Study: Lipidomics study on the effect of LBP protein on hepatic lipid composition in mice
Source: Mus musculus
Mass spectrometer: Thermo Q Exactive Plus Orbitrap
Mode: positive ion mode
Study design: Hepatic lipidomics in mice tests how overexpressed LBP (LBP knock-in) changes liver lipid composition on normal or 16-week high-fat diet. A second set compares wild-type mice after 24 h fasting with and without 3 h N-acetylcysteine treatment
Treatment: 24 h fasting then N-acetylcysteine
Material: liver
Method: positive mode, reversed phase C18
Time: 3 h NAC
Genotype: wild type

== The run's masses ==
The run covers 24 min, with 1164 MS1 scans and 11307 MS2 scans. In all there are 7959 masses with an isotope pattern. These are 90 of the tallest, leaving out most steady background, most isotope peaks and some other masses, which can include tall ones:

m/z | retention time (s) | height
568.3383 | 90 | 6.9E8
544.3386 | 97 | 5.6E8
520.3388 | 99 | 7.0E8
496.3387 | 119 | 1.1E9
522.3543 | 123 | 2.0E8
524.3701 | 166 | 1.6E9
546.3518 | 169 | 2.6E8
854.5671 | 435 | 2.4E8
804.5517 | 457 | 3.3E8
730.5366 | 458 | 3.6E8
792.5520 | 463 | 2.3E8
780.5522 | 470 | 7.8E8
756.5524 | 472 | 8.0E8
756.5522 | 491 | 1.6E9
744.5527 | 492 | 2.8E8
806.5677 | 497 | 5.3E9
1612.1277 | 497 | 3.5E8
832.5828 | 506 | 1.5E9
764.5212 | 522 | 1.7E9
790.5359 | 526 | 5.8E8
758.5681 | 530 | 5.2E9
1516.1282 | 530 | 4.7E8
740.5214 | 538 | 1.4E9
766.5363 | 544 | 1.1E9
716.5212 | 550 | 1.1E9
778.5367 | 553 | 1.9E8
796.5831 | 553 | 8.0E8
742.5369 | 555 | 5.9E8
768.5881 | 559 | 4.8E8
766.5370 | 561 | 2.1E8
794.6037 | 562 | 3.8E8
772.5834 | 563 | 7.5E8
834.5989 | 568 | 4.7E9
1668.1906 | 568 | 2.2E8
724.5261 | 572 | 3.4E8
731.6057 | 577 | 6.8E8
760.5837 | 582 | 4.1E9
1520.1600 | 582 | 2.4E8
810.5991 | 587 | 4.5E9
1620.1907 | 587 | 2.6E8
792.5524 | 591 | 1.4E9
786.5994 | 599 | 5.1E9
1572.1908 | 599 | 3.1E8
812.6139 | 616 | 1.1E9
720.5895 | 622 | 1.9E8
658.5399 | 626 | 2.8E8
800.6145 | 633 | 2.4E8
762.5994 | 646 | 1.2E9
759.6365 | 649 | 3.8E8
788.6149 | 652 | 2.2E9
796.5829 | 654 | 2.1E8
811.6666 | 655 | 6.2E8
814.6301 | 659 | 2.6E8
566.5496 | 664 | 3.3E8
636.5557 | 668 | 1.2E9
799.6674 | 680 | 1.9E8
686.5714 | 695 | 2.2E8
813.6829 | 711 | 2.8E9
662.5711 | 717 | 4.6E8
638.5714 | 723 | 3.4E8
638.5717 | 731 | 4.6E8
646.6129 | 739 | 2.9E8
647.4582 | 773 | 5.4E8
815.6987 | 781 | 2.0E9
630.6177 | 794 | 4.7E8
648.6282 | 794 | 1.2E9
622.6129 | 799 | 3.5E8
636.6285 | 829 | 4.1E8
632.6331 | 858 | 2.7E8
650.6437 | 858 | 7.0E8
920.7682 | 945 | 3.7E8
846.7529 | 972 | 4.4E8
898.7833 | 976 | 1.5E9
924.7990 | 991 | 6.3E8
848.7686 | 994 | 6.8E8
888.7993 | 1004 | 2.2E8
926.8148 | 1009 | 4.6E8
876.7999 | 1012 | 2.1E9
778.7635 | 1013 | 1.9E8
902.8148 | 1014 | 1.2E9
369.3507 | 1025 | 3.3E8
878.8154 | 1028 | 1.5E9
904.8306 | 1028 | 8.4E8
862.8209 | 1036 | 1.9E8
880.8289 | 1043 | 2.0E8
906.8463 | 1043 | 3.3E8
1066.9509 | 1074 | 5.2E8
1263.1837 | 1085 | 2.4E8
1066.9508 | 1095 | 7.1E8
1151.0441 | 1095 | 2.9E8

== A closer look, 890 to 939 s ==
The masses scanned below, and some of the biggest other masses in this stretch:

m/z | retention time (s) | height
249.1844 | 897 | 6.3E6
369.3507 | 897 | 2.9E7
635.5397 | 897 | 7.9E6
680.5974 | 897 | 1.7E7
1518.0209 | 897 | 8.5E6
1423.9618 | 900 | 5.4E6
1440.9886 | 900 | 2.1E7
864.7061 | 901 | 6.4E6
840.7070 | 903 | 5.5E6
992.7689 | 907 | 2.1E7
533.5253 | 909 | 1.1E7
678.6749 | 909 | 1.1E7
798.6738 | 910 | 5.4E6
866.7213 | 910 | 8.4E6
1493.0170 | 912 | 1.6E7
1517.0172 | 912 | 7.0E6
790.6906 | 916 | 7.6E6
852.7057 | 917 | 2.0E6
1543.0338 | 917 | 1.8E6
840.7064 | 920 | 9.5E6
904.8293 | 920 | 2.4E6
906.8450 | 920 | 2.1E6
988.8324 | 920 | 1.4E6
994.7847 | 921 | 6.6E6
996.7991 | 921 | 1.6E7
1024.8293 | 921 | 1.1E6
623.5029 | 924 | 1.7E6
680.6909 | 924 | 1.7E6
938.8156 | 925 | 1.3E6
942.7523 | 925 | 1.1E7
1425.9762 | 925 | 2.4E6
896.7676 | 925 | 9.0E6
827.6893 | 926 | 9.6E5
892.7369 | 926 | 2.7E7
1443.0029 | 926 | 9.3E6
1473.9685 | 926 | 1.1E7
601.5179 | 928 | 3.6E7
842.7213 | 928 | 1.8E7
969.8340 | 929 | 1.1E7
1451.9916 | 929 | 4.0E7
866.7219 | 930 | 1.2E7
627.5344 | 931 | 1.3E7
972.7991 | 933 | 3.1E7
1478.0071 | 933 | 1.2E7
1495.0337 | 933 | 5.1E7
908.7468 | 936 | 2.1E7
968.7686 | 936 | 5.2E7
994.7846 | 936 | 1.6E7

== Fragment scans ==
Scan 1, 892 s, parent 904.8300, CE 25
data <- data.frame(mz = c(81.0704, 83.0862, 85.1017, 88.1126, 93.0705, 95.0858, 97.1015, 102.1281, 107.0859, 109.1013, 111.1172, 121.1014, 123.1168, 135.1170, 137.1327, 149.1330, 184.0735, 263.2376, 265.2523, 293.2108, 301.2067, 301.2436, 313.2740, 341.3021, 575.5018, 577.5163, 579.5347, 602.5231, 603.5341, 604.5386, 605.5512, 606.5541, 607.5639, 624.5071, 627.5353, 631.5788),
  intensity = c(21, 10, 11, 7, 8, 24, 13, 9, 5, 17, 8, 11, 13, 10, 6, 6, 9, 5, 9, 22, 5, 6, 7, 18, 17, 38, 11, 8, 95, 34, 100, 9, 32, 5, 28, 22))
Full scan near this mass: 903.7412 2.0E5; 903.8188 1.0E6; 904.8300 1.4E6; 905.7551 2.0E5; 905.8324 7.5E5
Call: Composition C57H110NO6+; not identified further. Estimated probability 0.99. Likely class: Glycerolipids.
Assigned peaks: m/z 81.0704 C6H9+; m/z 83.0862 C6H11+; m/z 85.1017 C6H13+; m/z 93.0705 C7H9+; m/z 95.0858 C7H11+; m/z 97.1015 C7H13+; m/z 107.0859 C8H11+; m/z 109.1013 C8H13+; m/z 111.1172 C8H15+; m/z 121.1014 C9H13+; m/z 123.1168 C9H15+; m/z 135.1170 C10H15+; m/z 137.1327 C10H17+; m/z 149.1330 C11H17+; m/z 263.2376 C18H31O+; m/z 265.2523 C18H33O+; m/z 293.2108 C18H29O3+; m/z 313.2740 C19H37O3+; m/z 575.5018 C37H67O4+; m/z 579.5347 C37H71O4+; m/z 603.5341 C39H71O4+; m/z 605.5512 C39H73O4+

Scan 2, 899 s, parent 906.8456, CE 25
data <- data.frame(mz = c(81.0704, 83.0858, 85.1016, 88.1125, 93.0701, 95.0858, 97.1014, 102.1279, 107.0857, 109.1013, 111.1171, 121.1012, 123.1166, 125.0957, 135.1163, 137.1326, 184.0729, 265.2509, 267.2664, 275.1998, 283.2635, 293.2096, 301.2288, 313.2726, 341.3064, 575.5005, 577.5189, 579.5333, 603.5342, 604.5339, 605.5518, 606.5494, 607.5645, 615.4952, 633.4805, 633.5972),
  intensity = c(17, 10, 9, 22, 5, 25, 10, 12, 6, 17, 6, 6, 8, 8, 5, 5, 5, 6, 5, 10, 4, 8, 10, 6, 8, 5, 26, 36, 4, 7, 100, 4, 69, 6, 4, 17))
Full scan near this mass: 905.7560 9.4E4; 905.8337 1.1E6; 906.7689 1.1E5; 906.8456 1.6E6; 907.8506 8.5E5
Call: Composition C57H112NO6+; not identified further. Estimated probability 1.00. Likely class: Glycerolipids.
Assigned peaks: m/z 81.0704 C6H9+; m/z 83.0858 C6H11+; m/z 85.1016 C6H13+; m/z 93.0701 C7H9+; m/z 95.0858 C7H11+; m/z 97.1014 C7H13+; m/z 107.0857 C8H11+; m/z 109.1013 C8H13+; m/z 111.1171 C8H15+; m/z 121.1012 C9H13+; m/z 123.1166 C9H15+; m/z 125.0957 C8H13O+; m/z 135.1163 C10H15+; m/z 137.1326 C10H17+; m/z 275.1998 C18H27O2+; m/z 283.2635 C18H35O2+; m/z 341.3064 C21H41O3+; m/z 577.5189 C37H69O4+; m/z 579.5333 C37H71O4+; m/z 605.5518 C39H73O4+; m/z 607.5645 C39H75O4+

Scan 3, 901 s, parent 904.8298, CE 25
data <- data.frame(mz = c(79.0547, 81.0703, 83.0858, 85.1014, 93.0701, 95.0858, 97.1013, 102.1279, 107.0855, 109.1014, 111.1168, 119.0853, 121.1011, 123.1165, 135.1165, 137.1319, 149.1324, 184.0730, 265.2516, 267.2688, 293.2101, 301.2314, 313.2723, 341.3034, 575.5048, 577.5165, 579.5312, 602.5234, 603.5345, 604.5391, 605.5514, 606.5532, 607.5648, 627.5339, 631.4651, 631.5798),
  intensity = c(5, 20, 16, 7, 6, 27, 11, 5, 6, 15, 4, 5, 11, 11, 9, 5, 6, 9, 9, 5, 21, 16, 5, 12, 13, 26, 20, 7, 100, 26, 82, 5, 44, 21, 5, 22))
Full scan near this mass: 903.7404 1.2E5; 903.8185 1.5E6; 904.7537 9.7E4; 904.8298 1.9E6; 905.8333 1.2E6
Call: triacylglycerol; TG 54:2; C57H106O6; [M+NH4]+. Only the total of carbons and double bonds is known.
Assigned peaks: m/z 79.0547 C6H7+; m/z 81.0703 C6H9+; m/z 83.0858 C6H11+; m/z 85.1014 C6H13+; m/z 93.0701 C7H9+; m/z 95.0858 C7H11+; m/z 97.1013 C7H13+; m/z 102.1279 C6H16N+; m/z 107.0855 C8H11+; m/z 109.1014 C8H13+; m/z 111.1168 C8H15+; m/z 119.0853 C9H11+; m/z 121.1011 C9H13+; m/z 123.1165 C9H15+; m/z 135.1165 C10H15+; m/z 137.1319 C10H17+; m/z 149.1324 C11H17+; m/z 267.2688 C18H35O+; m/z 575.5048 C37H67O4+; m/z 603.5345 C39H71O4+; m/z 605.5514 C39H73O4+; m/z 607.5648 C39H75O4+

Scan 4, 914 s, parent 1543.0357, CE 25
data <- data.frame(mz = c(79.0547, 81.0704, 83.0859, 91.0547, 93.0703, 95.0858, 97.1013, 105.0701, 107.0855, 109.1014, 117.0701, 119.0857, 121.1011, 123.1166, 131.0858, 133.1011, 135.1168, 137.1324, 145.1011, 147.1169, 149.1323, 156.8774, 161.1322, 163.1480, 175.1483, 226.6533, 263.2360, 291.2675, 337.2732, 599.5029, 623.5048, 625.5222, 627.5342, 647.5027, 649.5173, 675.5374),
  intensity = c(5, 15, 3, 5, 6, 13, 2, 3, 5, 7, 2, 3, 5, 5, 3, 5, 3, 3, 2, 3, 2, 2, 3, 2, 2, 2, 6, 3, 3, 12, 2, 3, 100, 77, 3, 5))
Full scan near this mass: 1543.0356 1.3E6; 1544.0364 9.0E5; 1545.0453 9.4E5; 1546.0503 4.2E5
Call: Best ion formula, uncertain: C87H150NO17P2+. Some main peaks are unassigned, so the spectrum may be mixed.

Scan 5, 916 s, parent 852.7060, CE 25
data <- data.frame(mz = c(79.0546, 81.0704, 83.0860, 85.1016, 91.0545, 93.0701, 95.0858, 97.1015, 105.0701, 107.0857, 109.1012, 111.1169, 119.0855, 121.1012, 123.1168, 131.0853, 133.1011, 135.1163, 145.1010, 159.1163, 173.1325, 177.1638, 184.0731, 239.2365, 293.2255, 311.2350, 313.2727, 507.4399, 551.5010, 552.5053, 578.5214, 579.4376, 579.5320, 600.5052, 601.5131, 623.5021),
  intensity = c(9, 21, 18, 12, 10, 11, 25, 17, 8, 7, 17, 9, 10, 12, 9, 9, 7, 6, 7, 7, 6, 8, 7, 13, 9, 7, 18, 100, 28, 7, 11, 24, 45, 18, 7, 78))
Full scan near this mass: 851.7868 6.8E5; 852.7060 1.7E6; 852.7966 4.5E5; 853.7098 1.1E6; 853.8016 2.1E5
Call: Level 3: TG 51:7 | C54H90O6 | [M+NH4]+. Only the total of carbons and double bonds is known.
Assigned peaks: m/z 79.0546 C6H7+; m/z 81.0704 C6H9+; m/z 83.0860 C6H11+; m/z 85.1016 C6H13+; m/z 91.0545 C7H7+; m/z 93.0701 C7H9+; m/z 95.0858 C7H11+; m/z 97.1015 C7H13+; m/z 105.0701 C8H9+; m/z 107.0857 C8H11+; m/z 109.1012 C8H13+; m/z 111.1169 C8H15+; m/z 119.0855 C9H11+; m/z 121.1012 C9H13+; m/z 123.1168 C9H15+; m/z 131.0853 C10H11+; m/z 133.1011 C10H13+; m/z 135.1163 C10H15+; m/z 145.1010 C11H13+; m/z 159.1163 C12H15+; m/z 173.1325 C13H17+; m/z 177.1638 C13H21+; m/z 239.2365 C16H31O+; m/z 507.4399 C32H59O4+; m/z 623.5021 C41H67O4+

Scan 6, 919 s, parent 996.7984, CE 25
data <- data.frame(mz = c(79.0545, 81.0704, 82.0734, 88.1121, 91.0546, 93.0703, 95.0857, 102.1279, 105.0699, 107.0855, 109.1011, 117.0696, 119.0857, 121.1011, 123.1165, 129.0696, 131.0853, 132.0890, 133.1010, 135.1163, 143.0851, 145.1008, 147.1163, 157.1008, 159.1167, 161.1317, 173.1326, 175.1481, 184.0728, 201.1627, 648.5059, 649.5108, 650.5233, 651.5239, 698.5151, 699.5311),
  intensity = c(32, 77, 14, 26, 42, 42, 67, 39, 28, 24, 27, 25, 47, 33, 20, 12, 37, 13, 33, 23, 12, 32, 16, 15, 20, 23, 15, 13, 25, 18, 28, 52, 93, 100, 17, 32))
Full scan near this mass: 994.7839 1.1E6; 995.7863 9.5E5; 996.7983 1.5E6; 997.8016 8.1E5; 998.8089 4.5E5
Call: Composition C65H106NO6+; not identified further. Estimated probability 0.98. Likely class: Glycerolipids.
Assigned peaks: m/z 79.0545 C6H7+; m/z 81.0704 C6H9+; m/z 91.0546 C7H7+; m/z 93.0703 C7H9+; m/z 95.0857 C7H11+; m/z 105.0699 C8H9+; m/z 107.0855 C8H11+; m/z 109.1011 C8H13+; m/z 117.0696 C9H9+; m/z 119.0857 C9H11+; m/z 121.1011 C9H13+; m/z 123.1165 C9H15+; m/z 129.0696 C10H9+; m/z 131.0853 C10H11+; m/z 133.1010 C10H13+; m/z 135.1163 C10H15+; m/z 143.0851 C11H11+; m/z 145.1008 C11H13+; m/z 147.1163 C11H15+; m/z 157.1008 C12H13+; m/z 159.1167 C12H15+; m/z 173.1326 C13H17+; m/z 175.1481 C13H19+; m/z 649.5108 C42H67NO4+•; m/z 651.5239 C42H69NO4+•; m/z 698.5151 C46H68NO4+

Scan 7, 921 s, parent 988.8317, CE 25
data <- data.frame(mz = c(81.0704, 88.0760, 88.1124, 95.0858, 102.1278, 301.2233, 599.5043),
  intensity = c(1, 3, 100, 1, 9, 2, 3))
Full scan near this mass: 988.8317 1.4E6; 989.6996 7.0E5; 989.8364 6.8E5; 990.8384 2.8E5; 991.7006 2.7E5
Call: Fragments with one fitting formula: 102.1278 C6H16N+, 88.1124 C5H14N+. No formula scored well. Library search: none.

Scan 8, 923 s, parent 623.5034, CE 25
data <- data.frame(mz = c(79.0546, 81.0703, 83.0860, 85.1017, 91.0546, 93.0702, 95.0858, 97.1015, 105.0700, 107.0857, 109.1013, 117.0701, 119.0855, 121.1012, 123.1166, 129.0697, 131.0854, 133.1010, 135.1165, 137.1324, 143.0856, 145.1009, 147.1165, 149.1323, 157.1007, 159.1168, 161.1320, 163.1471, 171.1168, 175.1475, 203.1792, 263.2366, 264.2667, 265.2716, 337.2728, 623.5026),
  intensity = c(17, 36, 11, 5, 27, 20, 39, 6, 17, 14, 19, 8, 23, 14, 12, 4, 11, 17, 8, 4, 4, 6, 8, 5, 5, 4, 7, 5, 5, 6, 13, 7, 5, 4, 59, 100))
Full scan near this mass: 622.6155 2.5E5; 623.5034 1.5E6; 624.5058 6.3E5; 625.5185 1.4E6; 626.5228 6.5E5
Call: Ion C41H67O4+, likely [M+H-H2O]+ of C41H68O5; structure open. Estimated probability 0.91. Likely class: Glycerolipids.
Assigned peaks: m/z 79.0546 C6H7+; m/z 81.0703 C6H9+; m/z 83.0860 C6H11+; m/z 85.1017 C6H13+; m/z 91.0546 C7H7+; m/z 93.0702 C7H9+; m/z 95.0858 C7H11+; m/z 97.1015 C7H13+; m/z 105.0700 C8H9+; m/z 107.0857 C8H11+; m/z 109.1013 C8H13+; m/z 117.0701 C9H9+; m/z 119.0855 C9H11+; m/z 121.1012 C9H13+; m/z 123.1166 C9H15+; m/z 129.0697 C10H9+; m/z 131.0854 C10H11+; m/z 133.1010 C10H13+; m/z 135.1165 C10H15+; m/z 137.1324 C10H17+; m/z 143.0856 C11H11+; m/z 145.1009 C11H13+; m/z 147.1165 C11H15+; m/z 149.1323 C11H17+; m/z 157.1007 C12H13+; m/z 159.1168 C12H15+; m/z 161.1320 C12H17+; m/z 171.1168 C13H15+; m/z 175.1475 C13H19+; m/z 203.1792 C15H23+; m/z 263.2366 C18H31O+; m/z 337.2728 C21H37O3+; m/z 623.5026 precursor

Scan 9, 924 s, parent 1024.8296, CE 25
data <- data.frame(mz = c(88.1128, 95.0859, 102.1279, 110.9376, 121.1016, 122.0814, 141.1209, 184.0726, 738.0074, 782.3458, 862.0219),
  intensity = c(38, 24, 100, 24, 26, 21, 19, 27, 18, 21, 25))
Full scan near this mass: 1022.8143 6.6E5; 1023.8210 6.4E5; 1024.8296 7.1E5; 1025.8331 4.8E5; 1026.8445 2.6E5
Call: Fragments with one fitting formula: 122.0814 C4H12NO3+, 121.1016 C9H13+, 102.1279 C6H16N+, 95.0859 C7H11+, 88.1128 C5H14N+. No formula scored well. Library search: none.

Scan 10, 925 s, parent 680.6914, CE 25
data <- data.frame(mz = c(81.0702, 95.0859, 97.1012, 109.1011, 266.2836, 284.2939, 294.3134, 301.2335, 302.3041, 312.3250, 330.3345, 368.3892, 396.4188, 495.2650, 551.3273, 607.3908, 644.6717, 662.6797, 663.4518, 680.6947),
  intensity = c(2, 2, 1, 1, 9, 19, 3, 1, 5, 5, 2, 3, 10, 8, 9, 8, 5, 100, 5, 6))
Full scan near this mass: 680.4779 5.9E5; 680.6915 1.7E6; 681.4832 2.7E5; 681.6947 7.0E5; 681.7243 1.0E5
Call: Formula candidates: C44H90NO3+ 0.85. Top candidate: [M+H]+ of C44H89NO3. Under C44H90NO3+: fragment formulas: 662.6797 C44H88NO2+, 644.6717 C44H86NO+, 266.2836 C18H36N+. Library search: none.

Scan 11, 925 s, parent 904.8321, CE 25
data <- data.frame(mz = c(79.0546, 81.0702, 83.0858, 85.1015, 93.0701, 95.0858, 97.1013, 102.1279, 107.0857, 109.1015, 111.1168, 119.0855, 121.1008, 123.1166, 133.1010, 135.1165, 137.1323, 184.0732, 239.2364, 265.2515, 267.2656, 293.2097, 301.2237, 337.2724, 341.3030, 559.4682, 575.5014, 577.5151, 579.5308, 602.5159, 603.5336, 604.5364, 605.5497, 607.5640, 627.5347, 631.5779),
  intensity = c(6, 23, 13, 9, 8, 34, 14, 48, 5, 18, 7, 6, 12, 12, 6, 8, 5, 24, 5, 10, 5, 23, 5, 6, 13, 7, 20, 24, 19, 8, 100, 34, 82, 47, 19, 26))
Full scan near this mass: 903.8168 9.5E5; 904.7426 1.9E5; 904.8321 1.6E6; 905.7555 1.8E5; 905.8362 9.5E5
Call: Composition C57H110NO6+; not identified further. Estimated probability 0.99. Likely class: Glycerolipids.
Assigned peaks: m/z 79.0546 C6H7+; m/z 81.0702 C6H9+; m/z 83.0858 C6H11+; m/z 85.1015 C6H13+; m/z 93.0701 C7H9+; m/z 95.0858 C7H11+; m/z 97.1013 C7H13+; m/z 107.0857 C8H11+; m/z 109.1015 C8H13+; m/z 111.1168 C8H15+; m/z 119.0855 C9H11+; m/z 121.1008 C9H13+; m/z 123.1166 C9H15+; m/z 133.1010 C10H13+; m/z 135.1165 C10H15+; m/z 137.1323 C10H17+; m/z 239.2364 C16H31O+; m/z 603.5336 C39H71O4+; m/z 605.5497 C39H73O4+

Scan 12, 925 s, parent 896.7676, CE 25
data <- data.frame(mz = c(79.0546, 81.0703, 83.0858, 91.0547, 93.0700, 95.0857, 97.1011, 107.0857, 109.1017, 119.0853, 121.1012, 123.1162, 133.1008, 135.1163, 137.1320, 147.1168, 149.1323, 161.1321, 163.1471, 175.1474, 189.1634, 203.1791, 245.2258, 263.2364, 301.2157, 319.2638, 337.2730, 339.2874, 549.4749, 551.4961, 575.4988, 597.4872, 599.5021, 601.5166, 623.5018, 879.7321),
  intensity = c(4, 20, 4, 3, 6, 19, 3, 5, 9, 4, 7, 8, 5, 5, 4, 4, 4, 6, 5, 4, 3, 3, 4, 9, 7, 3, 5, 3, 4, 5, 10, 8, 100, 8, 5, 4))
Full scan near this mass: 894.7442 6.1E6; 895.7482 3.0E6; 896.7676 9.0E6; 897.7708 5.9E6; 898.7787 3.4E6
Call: Level 3: TG 54:6 | C57H98O6 | [M+NH4]+.
Assigned peaks: m/z 81.0703 C6H9+; m/z 93.0700 C7H9+; m/z 95.0857 C7H11+; m/z 107.0857 C8H11+; m/z 109.1017 C8H13+; m/z 119.0853 C9H11+; m/z 121.1012 C9H13+; m/z 123.1162 C9H15+; m/z 133.1008 C10H13+; m/z 135.1163 C10H15+; m/z 137.1320 C10H17+; m/z 161.1321 C12H17+; m/z 245.2258 C18H29+; m/z 263.2364 C18H31O+; m/z 301.2157 C20H29O2+; m/z 337.2730 C21H37O3+; m/z 597.4872 C39H65O4+; m/z 599.5021 C39H67O4+; m/z 623.5018 C41H67O4+

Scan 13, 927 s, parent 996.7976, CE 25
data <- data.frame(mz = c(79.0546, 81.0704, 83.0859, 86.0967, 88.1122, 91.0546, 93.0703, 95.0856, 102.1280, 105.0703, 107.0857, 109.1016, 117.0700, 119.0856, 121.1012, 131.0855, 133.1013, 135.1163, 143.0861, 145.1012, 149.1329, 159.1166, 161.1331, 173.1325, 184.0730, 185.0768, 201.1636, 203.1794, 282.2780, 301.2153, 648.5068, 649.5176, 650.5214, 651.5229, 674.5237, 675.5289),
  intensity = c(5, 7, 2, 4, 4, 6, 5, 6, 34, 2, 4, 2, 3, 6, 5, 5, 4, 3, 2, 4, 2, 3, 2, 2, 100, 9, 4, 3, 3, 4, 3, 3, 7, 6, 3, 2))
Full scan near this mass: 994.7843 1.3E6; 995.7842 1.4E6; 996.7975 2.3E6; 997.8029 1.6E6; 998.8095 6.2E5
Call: Fragments with one fitting formula: 119.0856 C9H11+, 102.1280 C6H16N+, 95.0856 C7H11+, 93.0703 C7H9+, 91.0546 C7H7+, 81.0704 C6H9+, 79.0546 C6H7+. No formula scored well. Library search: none.

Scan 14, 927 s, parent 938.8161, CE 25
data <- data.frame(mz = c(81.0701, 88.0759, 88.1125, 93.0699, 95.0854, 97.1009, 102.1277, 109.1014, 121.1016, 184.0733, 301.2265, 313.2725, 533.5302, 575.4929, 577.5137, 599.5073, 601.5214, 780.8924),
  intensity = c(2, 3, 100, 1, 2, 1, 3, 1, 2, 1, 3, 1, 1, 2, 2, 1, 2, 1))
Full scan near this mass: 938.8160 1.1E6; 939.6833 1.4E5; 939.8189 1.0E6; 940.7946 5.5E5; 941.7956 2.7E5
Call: Best ion formula, uncertain: C60H108NO6+. Estimated probability 0.58.

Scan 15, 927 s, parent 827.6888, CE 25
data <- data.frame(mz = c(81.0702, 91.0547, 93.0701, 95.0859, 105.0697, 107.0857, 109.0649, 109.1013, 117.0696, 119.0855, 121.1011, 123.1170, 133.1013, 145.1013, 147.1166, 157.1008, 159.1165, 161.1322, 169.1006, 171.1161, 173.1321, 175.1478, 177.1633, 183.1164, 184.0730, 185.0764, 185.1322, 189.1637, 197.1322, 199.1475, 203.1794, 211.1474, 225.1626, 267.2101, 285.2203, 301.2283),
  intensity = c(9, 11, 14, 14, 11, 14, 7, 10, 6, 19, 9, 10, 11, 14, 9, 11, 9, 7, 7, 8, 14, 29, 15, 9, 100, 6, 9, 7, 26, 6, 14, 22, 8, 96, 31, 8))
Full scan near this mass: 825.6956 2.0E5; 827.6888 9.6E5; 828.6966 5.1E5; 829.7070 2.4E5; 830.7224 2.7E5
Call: Fragments with one fitting formula: 173.1321 C13H17+, 161.1322 C12H17+, 159.1165 C12H15+, 157.1008 C12H13+, 147.1166 C11H15+, 145.1013 C11H13+, 133.1013 C10H13+, 123.1170 C9H15+, 121.1011 C9H13+, 119.0855 C9H11+, 117.0696 C9H9+, 109.1013 C8H13+, 109.0649 C7H9O+, 107.0857 C8H11+, 105.0697 C8H9+, 95.0859 C7H11+, 93.0701 C7H9+, 91.0547 C7H7+, 81.0702 C6H9+. No formula scored well. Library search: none.

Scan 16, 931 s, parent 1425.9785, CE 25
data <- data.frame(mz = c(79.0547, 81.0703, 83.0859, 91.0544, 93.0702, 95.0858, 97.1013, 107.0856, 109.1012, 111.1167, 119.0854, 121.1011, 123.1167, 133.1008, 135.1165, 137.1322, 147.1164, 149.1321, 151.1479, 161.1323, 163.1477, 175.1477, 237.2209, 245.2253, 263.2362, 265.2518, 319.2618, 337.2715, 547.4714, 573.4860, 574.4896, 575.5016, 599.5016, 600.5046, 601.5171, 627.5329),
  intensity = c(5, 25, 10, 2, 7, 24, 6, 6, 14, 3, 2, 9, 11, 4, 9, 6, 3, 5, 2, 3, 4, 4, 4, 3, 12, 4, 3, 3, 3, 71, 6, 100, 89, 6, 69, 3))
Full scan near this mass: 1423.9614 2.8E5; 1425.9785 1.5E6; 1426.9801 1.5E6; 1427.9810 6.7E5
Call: Composition C79H143O17P2+; not identified further. Some main peaks are unassigned, so the spectrum may be mixed.

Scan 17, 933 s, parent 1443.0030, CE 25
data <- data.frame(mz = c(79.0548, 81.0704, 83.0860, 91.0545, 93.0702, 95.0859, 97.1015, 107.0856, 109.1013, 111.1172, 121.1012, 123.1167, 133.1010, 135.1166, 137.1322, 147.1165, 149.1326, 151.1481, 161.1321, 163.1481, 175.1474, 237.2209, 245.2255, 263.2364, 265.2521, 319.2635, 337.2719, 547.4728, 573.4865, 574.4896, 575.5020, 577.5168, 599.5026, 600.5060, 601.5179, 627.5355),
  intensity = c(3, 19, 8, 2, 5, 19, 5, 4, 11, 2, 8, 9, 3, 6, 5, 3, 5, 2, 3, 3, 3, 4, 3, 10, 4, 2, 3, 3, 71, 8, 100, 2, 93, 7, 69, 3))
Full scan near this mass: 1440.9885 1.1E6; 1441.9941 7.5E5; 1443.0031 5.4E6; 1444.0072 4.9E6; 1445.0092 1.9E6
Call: Composition C79H146NO17P2+; not identified further. Some main peaks are unassigned, so the spectrum may be mixed.

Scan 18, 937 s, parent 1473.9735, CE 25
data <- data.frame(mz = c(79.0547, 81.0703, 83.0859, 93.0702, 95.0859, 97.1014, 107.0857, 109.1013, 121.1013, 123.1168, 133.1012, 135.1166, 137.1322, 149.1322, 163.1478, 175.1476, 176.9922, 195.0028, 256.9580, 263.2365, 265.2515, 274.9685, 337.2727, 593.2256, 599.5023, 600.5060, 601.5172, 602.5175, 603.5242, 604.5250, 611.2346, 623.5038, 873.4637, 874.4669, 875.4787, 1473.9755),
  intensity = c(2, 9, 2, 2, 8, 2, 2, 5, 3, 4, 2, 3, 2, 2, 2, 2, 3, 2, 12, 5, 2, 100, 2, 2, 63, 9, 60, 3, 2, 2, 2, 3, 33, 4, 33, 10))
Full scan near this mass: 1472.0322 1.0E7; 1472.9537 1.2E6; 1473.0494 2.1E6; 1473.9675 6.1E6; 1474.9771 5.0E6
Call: Likely the lipid CL 72:7 (C81H144O17P2, [M+Na]+). Some main peaks are unassigned, so the spectrum may be mixed.

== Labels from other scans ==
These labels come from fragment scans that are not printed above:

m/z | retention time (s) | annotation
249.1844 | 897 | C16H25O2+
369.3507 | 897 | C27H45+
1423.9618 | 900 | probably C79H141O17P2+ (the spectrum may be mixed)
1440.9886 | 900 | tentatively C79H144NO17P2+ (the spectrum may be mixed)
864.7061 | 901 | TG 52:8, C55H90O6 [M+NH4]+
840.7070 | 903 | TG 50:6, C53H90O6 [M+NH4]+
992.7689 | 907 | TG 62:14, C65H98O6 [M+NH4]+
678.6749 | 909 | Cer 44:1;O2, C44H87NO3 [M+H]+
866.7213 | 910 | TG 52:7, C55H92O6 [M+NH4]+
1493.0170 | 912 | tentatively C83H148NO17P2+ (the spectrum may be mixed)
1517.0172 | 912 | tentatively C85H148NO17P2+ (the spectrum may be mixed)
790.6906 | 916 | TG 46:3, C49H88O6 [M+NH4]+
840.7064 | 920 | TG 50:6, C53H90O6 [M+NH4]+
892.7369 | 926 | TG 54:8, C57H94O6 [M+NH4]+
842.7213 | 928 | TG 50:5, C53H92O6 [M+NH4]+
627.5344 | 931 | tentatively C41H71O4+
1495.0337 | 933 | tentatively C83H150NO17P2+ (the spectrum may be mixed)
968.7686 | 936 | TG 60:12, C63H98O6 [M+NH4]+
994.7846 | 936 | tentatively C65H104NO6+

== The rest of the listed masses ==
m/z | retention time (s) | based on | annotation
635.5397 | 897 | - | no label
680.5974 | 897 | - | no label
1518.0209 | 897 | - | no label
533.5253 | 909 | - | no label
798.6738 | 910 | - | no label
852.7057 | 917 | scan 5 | TG 51:7, C54H90O6 [M+NH4]+
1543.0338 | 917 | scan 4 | tentatively C87H150NO17P2+ (the spectrum may be mixed)
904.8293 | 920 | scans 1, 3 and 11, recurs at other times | TG 54:2, C57H106O6 [M+NH4]+ (perhaps background, or a peak's tail)
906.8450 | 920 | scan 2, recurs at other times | C57H112NO6+ (perhaps background, or a peak's tail)
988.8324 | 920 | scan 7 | no label
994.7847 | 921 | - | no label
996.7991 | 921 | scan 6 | C65H106NO6+
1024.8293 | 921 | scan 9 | no label
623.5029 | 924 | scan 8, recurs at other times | probably C41H68O5 [M+H-H2O]+ (perhaps background, or a peak's tail)
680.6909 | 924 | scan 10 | no label
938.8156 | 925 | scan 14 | tentatively C60H108NO6+
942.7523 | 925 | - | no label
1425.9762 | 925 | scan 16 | probably C79H143O17P2+ (the spectrum may be mixed)
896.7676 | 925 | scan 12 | TG 54:6, C57H98O6 [M+NH4]+
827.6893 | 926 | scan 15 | no label
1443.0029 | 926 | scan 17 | probably C79H146NO17P2+ (the spectrum may be mixed)
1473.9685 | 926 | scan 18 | likely CL 72:7, C81H144O17P2 [M+Na]+ (the spectrum may be mixed)
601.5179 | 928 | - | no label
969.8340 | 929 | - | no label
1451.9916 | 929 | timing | probably [M+H]+ of the molecule that gives 1473.9685 (likely CL 72:7)
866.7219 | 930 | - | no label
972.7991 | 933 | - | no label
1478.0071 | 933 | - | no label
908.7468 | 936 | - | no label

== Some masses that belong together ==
- At 926 s, 2 masses probably come from one molecule, likely CL 72:7 (C81H144O17P2): 1473.9685 [M+Na]+ and 1451.9916 [M+H]+.